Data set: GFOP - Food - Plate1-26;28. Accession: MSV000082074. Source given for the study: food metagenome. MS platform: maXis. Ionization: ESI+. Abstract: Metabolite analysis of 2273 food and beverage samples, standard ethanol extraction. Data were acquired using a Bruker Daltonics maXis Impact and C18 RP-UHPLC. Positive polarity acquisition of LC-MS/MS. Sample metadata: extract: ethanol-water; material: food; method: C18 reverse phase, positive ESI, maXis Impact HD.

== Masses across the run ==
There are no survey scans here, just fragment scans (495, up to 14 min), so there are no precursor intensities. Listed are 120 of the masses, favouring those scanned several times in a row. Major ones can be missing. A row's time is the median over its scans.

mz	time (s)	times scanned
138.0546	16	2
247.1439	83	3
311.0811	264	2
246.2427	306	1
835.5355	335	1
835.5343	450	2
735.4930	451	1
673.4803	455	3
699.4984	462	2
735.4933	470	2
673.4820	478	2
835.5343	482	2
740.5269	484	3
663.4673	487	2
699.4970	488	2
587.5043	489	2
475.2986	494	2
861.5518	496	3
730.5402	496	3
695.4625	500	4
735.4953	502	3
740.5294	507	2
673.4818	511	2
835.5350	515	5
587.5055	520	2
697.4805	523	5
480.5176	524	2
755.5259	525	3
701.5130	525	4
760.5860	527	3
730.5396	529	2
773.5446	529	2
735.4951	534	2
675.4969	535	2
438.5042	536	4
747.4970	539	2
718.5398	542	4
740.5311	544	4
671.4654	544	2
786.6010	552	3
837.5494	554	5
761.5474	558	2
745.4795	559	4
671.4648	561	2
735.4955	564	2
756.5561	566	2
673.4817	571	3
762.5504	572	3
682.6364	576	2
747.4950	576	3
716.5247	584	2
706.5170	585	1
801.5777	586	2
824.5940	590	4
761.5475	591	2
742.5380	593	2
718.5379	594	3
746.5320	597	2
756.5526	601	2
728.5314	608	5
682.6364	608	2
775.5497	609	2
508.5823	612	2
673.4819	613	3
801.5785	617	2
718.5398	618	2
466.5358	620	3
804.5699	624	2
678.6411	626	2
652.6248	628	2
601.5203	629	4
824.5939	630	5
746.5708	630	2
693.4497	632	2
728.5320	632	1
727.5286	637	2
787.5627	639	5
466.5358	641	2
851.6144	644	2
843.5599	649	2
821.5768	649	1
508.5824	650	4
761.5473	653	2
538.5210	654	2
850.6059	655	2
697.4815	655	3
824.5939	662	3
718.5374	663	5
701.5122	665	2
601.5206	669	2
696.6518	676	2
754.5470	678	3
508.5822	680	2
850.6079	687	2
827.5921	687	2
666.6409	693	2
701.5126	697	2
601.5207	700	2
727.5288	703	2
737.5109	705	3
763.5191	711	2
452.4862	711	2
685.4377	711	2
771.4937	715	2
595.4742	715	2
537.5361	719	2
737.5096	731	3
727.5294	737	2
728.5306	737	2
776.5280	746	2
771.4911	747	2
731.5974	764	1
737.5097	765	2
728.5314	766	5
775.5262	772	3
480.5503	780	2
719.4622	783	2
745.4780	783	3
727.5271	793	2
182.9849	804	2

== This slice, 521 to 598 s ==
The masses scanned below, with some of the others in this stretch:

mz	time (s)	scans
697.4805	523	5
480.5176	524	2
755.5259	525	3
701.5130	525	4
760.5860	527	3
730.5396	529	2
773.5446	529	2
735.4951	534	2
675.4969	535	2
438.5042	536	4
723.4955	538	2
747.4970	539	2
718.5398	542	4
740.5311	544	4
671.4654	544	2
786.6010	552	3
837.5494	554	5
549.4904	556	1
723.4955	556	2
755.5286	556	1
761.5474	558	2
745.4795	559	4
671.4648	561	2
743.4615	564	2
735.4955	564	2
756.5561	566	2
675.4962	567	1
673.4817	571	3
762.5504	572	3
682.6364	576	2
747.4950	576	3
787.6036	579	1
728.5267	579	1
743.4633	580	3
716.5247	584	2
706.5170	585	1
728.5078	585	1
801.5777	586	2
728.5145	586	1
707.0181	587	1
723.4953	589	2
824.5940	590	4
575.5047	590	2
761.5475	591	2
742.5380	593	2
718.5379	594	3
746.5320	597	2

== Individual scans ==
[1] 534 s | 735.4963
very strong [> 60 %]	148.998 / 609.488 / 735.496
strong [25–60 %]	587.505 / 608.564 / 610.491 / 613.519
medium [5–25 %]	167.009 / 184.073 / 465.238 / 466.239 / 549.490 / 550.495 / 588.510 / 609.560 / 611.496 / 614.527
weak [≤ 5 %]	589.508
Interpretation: Tentative composition C40H73NaO8P+.
Structure candidates for C40H73O8P [M+Na]+, most likely first:
CCC=CCC=CCC=CCCCCCCCC(=O)OC(COC(=O)CCCCCCCCCCCCCCCC)COP(=O)(O)OCC 20%
CCC=CCC=CCC=CCCCCCCCCCC(=O)OC(COC(=O)CCCCCCCCCCCCCC)COP(=O)(O)OCC 5%
CCCCCCC=CCC=CCCCCCCCC(=O)OC(COC(=O)CCCCCCCC=CCCCCCC)COP(=O)(O)OCC 4%
CCCC=CCCCCCCCC(=O)OCC(COP(=O)(O)OCC)OC(=O)CCCCCCCCCCCC=CCC=CCCCCC 4%
not listed 67%

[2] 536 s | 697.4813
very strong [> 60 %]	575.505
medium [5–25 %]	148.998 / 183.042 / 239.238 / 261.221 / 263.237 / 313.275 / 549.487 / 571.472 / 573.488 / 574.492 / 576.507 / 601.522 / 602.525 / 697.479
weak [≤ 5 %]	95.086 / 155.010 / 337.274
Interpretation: Likely formula C39H69O8P ([M+H]+, ion C39H70O8P+). Likely class: Glycerophospholipids. A better scan would help confirm this.

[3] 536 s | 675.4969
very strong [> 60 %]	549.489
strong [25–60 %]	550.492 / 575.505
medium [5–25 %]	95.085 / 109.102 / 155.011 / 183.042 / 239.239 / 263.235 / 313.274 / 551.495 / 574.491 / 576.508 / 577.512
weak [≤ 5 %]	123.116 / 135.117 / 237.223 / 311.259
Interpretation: Tentatively CCCCCCCCCC=CCCCCCCCC(=O)OC(COC(=O)CCCCCCCCCCCC)COP(=O)(O)OCC or a related isomer (C37H71O8P, [M+H]+). Likely class: Glycerophospholipids.

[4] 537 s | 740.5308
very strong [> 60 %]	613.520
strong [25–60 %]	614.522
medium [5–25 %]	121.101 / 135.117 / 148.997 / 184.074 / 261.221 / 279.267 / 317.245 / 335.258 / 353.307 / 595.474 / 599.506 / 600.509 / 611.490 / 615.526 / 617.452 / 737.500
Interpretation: Losses from the precursor: C5H7NO3 to 611.490. Small ions: 135.117 C10H15+, 121.101 C9H13+.

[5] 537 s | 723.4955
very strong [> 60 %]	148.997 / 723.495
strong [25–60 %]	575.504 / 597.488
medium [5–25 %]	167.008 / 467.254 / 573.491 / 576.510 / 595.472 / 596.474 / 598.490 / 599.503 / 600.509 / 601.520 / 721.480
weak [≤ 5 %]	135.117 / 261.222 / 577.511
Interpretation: Tentatively CCCCCC=CCC=CCCCCCCCC(=O)OCC(COP(=O)(O)OCC)OC(=O)CCCCCCCCCCCCCCC or a related isomer (C39H73O8P, [M+Na]+). Likely class: Glycerophospholipids.

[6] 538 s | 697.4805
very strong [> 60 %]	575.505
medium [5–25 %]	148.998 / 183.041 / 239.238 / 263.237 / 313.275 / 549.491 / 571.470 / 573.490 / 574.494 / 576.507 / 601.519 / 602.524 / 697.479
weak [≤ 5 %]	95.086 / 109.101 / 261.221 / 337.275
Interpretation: Likely formula C39H69O8P ([M+H]+, ion C39H70O8P+). Likely class: Glycerophospholipids. A better scan would help confirm this.

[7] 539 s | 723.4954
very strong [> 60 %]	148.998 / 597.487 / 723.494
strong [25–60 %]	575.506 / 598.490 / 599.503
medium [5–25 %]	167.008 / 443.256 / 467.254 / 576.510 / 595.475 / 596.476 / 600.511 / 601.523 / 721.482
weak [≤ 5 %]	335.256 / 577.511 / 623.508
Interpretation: Tentatively CCCCCC=CCC=CCCCCCCCC(=O)OCC(COP(=O)(O)OCC)OC(=O)CCCCCCCCCCCCCCC or a related isomer (C39H73O8P, [M+Na]+). Likely class: Glycerophospholipids.

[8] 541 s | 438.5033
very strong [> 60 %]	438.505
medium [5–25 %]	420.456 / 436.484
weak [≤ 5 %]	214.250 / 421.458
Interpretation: Tentative composition C30H64N+. A better scan would help confirm this.

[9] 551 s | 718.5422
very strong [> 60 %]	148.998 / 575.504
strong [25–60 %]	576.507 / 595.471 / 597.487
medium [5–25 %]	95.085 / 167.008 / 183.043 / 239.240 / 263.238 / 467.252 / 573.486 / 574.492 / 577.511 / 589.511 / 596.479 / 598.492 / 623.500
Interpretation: Tentatively 1-palmitoyl-2-linoleoyl-glycero-3-phosphoethanol, CCCCCC=CCC=CCCCCCCCC(=O)OC(COC(=O)CCCCCCCCCCCCCCC)COP(=O)(O)OCC or a related isomer (C39H73O8P, [M+NH4]+). Likely class: Glycerophospholipids.

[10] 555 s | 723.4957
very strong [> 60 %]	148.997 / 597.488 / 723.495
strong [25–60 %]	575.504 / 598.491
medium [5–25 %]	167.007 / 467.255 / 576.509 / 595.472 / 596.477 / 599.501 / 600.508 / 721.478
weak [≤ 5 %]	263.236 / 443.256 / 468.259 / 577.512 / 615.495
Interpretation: Tentatively CCCCCC=CCC=CCCCCCCCC(=O)OCC(COP(=O)(O)OCC)OC(=O)CCCCCCCCCCCCCCC or a related isomer (C39H73O8P, [M+Na]+). Likely class: Glycerophospholipids.

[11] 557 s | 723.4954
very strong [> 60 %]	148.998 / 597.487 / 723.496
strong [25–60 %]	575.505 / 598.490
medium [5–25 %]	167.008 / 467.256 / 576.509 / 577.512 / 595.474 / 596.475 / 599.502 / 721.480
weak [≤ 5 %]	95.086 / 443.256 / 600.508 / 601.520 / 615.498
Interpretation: Tentatively CCCCCC=CCC=CCCCCCCCC(=O)OCC(COP(=O)(O)OCC)OC(=O)CCCCCCCCCCCCCCC or a related isomer (C39H73O8P, [M+Na]+).

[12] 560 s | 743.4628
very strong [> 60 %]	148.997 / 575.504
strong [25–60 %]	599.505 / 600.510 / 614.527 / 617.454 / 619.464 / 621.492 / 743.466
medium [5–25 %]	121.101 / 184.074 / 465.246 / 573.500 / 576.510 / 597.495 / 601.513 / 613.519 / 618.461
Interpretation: Likely formula C41H69O8P ([M+Na]+, ion C41H69NaO8P+). Likely class: Glycerophospholipids.
Structure candidates for C41H69O8P [M+Na]+, most likely first:
CCC=CCC=CCC=CCCCCCCCC(=O)OCC(COP(=O)(O)OCC)OC(=O)CCCCCCCC=CCC=CCC=CCC 18%
CCC=CCC=CCC=CCCCCCCCCCC(=O)OC(COC(=O)CCCCCC=CCC=CCC=CCC)COP(=O)(O)OCC 15%
not listed 67%

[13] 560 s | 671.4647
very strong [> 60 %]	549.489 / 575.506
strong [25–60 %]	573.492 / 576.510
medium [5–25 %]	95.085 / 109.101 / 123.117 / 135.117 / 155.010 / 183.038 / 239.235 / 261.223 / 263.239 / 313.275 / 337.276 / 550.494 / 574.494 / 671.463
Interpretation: Likely formula C37H67O8P ([M+H]+, ion C37H68O8P+). Likely class: Glycerophospholipids.

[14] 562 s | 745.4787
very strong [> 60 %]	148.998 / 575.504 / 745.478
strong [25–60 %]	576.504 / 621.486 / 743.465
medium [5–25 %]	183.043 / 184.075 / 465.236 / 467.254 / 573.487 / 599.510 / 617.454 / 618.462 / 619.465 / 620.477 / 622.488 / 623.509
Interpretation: Likely formula C41H71O8P ([M+Na]+, ion C41H71NaO8P+). Likely class: Glycerophospholipids. A better scan would help confirm this.

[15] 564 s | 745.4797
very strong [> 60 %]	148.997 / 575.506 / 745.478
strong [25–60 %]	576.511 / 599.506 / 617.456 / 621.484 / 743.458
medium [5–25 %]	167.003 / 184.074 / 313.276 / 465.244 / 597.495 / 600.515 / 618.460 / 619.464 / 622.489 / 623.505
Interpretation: Tentative composition C41H71NaO8P+. A better scan would help confirm this.
Structure candidates for C41H71O8P [M+Na]+, most likely first:
CCC=CCC=CCC=CCCCCCCCC(=O)OC(COC(=O)CCCCCCCC=CCC=CCCCCC)COP(=O)(O)OCC 26%
not listed 74%

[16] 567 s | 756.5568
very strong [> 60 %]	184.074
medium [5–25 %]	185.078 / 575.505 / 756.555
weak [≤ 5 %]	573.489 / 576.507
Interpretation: [M+H]+ of PC 34:3, C42H78NO8P (rule-based lipid annotation). Sum composition; the individual chains are not resolved.

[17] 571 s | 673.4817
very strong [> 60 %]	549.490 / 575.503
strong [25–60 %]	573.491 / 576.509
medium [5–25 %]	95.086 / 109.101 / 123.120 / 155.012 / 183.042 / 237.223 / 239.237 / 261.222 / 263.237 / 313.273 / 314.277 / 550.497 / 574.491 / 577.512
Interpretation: Likely formula C37H69O8P ([M+H]+, ion C37H70O8P+). Likely class: Glycerophospholipids.

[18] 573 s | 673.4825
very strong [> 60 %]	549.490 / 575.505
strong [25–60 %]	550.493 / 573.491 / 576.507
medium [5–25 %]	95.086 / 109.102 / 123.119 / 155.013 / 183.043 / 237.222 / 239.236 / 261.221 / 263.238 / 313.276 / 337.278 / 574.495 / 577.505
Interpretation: Likely formula C37H69O8P ([M+H]+, ion C37H70O8P+).

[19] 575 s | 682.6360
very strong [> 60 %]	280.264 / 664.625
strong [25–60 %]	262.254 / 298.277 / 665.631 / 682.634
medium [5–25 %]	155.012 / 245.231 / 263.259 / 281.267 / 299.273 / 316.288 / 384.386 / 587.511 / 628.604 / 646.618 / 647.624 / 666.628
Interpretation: Likely formula C42H83NO5 ([M+H]+, ion C42H84NO5+). Likely class: Sphingolipids.

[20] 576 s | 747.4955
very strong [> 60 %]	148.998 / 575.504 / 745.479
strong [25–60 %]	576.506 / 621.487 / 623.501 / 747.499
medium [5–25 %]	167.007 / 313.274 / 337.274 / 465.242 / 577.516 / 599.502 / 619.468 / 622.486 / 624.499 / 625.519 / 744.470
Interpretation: Tentatively CCCCCC=CCC=CCCCCCCCC(=O)OCC(COP(=O)(O)OCC)OC(=O)CCCCCCCC=CCC=CCCCCC or a related isomer (C41H73O8P, [M+Na]+).
Structure candidates for C41H73O8P [M+Na]+, most likely first:
CCCCCC=CCC=CCCCCCCCC(=O)OCC(COP(=O)(O)OCC)OC(=O)CCCCCCCC=CCC=CCCCCC 25%
not listed 75%

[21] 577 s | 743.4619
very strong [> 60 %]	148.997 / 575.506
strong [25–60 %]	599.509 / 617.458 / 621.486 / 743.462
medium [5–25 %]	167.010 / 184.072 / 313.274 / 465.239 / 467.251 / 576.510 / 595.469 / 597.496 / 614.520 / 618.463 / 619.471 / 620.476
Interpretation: Likely formula C41H69O8P ([M+Na]+, ion C41H69NaO8P+).
Structure candidates for C41H69O8P [M+Na]+, most likely first:
CCC=CCC=CCC=CCCCCCCCC(=O)OCC(COP(=O)(O)OCC)OC(=O)CCCCCCCC=CCC=CCC=CCC 18%
CCC=CCC=CCC=CCCCCCCCCCC(=O)OC(COC(=O)CCCCCC=CCC=CCC=CCC)COP(=O)(O)OCC 15%
not listed 67%

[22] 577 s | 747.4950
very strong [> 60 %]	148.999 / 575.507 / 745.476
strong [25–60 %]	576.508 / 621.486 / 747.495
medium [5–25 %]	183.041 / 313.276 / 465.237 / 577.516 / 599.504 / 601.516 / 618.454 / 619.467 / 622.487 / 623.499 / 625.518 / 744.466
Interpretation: Tentative composition C41H73NaO8P+. A better scan would help confirm this.
Structure candidates for C41H73O8P [M+Na]+, most likely first:
CCCCCC=CCC=CCCCCCCCC(=O)OCC(COP(=O)(O)OCC)OC(=O)CCCCCCCC=CCC=CCCCCC 16%
CCCCCC=CCC=CCC=CCC=CCCCC(=O)OC(COC(=O)CCCCCCCCCCCCCCC)COP(=O)(O)OCC 7%
CCCCC=CCC=CCCCCCCCC(=O)OCC(COP(=O)(O)OCC)OC(=O)CCCCCCCC=CCC=CCCCCCC 5%
not listed 72%

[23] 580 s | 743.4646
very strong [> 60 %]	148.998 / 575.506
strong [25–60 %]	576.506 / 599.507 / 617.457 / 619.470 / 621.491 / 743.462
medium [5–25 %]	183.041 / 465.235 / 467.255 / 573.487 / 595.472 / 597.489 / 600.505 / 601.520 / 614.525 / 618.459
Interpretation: Likely formula C41H69O8P ([M+Na]+, ion C41H69NaO8P+). Likely class: Glycerophospholipids.
Structure candidates for C41H69O8P [M+Na]+, most likely first:
CCC=CCC=CCC=CCCCCCCCC(=O)OCC(COP(=O)(O)OCC)OC(=O)CCCCCCCC=CCC=CCC=CCC 18%
CCC=CCC=CCC=CCCCCCCCCCC(=O)OC(COC(=O)CCCCCC=CCC=CCC=CCC)COP(=O)(O)OCC 15%
not listed 67%

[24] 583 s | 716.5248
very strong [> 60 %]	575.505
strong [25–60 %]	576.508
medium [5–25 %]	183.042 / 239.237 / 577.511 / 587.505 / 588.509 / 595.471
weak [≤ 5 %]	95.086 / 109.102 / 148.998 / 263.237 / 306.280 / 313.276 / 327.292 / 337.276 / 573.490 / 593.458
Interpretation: Fragments are those of a phosphatidylethanolamine. Mass fits PE 34:2, C39H74NO8P, as [M+H]+.

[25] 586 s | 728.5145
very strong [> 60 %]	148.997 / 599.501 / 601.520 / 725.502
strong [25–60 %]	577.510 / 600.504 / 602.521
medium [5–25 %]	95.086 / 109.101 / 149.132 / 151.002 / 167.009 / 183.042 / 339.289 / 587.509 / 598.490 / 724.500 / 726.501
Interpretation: Small ions: 109.101 C8H13+, 95.086 C7H11+.

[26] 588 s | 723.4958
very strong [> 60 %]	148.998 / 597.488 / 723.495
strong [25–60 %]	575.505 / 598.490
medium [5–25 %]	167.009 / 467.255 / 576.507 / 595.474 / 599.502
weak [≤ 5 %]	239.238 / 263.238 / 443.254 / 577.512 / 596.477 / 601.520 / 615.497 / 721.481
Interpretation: Tentatively CCCCCC=CCC=CCCCCCCCC(=O)OCC(COP(=O)(O)OCC)OC(=O)CCCCCCCCCCCCCCC or a related isomer (C39H73O8P, [M+Na]+). Likely class: Glycerophospholipids.

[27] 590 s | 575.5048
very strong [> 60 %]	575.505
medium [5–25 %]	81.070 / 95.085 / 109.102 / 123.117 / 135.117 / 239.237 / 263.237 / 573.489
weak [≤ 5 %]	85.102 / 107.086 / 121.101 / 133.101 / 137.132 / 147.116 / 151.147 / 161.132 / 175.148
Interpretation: Likely formula C37H68O5 ([M+H-H2O]+, ion C37H67O4+). Likely class: Glycerolipids.

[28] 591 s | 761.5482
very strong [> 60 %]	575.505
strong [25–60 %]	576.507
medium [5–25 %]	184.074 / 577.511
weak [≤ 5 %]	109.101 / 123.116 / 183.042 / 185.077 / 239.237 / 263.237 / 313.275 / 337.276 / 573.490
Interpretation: Tentative composition C45H78O7P+. This ion alone may not settle the call.

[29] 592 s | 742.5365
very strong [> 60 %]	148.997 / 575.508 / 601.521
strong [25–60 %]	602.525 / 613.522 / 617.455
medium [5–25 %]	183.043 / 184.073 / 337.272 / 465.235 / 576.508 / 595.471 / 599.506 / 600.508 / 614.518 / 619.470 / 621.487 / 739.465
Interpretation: Ion formula C41H77NO8P+; adduct and structure open.

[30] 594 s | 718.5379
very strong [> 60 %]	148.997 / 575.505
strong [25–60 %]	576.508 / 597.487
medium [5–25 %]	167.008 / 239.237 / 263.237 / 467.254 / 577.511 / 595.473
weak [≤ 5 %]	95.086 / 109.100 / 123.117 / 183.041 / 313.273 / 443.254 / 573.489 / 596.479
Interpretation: Ion formula C39H77NO8P+; adduct and structure open. Likely class: Glycerophospholipids.

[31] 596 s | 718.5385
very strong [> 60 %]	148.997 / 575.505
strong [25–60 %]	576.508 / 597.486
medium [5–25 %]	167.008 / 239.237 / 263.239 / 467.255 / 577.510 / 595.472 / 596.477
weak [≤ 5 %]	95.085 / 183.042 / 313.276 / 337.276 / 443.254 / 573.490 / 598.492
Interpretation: Ion formula C39H77NO8P+; adduct and structure open. Likely class: Glycerophospholipids.

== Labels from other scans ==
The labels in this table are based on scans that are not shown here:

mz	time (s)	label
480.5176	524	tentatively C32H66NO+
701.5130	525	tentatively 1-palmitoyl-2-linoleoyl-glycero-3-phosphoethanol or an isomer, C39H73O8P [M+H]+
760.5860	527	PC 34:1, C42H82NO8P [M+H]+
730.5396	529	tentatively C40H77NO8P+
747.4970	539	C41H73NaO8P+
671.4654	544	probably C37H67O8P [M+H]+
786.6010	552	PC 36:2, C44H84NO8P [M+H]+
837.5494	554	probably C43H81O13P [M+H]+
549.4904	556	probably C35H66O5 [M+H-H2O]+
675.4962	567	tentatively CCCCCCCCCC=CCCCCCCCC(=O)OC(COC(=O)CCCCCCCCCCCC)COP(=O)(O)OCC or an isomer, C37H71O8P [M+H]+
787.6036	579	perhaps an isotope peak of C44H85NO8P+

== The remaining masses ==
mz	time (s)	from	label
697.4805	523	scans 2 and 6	probably C39H69O8P [M+H]+
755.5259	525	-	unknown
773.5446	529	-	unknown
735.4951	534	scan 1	tentatively C40H73NaO8P+
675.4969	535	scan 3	tentatively CCCCCCCCCC=CCCCCCCCC(=O)OC(COC(=O)CCCCCCCCCCCC)COP(=O)(O)OCC or an isomer, C37H71O8P [M+H]+
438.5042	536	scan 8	tentatively C30H64N+
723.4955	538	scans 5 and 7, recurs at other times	tentatively CCCCCC=CCC=CCCCCCCCC(=O)OCC(COP(=O)(O)OCC)OC(=O)CCCCCCCCCCCCCCC or an isomer, C39H73O8P [M+Na]+ (perhaps background, or a peak's tail)
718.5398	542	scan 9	tentatively 1-palmitoyl-2-linoleoyl-glycero-3-phosphoethanol or an isomer, C39H73O8P [M+NH4]+
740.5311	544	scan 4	unknown
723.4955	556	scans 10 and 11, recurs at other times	tentatively CCCCCC=CCC=CCCCCCCCC(=O)OCC(COP(=O)(O)OCC)OC(=O)CCCCCCCCCCCCCCC or an isomer, C39H73O8P [M+Na]+ (perhaps background, or a peak's tail)
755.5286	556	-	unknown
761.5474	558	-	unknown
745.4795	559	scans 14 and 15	probably C41H71O8P [M+Na]+
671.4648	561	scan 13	probably C37H67O8P [M+H]+
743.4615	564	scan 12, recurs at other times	probably C41H69O8P [M+Na]+ (perhaps background, or a peak's tail)
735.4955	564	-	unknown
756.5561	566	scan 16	PC 34:3, C42H78NO8P [M+H]+
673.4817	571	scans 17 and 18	probably C37H69O8P [M+H]+
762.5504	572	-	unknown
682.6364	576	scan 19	probably C42H83NO5 [M+H]+
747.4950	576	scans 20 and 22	tentatively CCCCCC=CCC=CCCCCCCCC(=O)OCC(COP(=O)(O)OCC)OC(=O)CCCCCCCC=CCC=CCCCCC or an isomer, C41H73O8P [M+Na]+
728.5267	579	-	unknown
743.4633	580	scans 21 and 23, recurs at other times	probably C41H69O8P [M+Na]+ (perhaps background, or a peak's tail)
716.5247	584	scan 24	PE 34:2, C39H74NO8P [M+H]+
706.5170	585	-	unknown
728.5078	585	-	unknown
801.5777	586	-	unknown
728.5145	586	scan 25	unknown
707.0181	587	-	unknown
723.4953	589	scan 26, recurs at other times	tentatively CCCCCC=CCC=CCCCCCCCC(=O)OCC(COP(=O)(O)OCC)OC(=O)CCCCCCCCCCCCCCC or an isomer, C39H73O8P [M+Na]+ (perhaps background, or a peak's tail)
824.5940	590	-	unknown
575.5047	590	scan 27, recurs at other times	probably C37H68O5 [M+H-H2O]+ (perhaps background, or a peak's tail)
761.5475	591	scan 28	tentatively C45H78O7P+
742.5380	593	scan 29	C41H77NO8P+
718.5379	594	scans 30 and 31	C39H77NO8P+
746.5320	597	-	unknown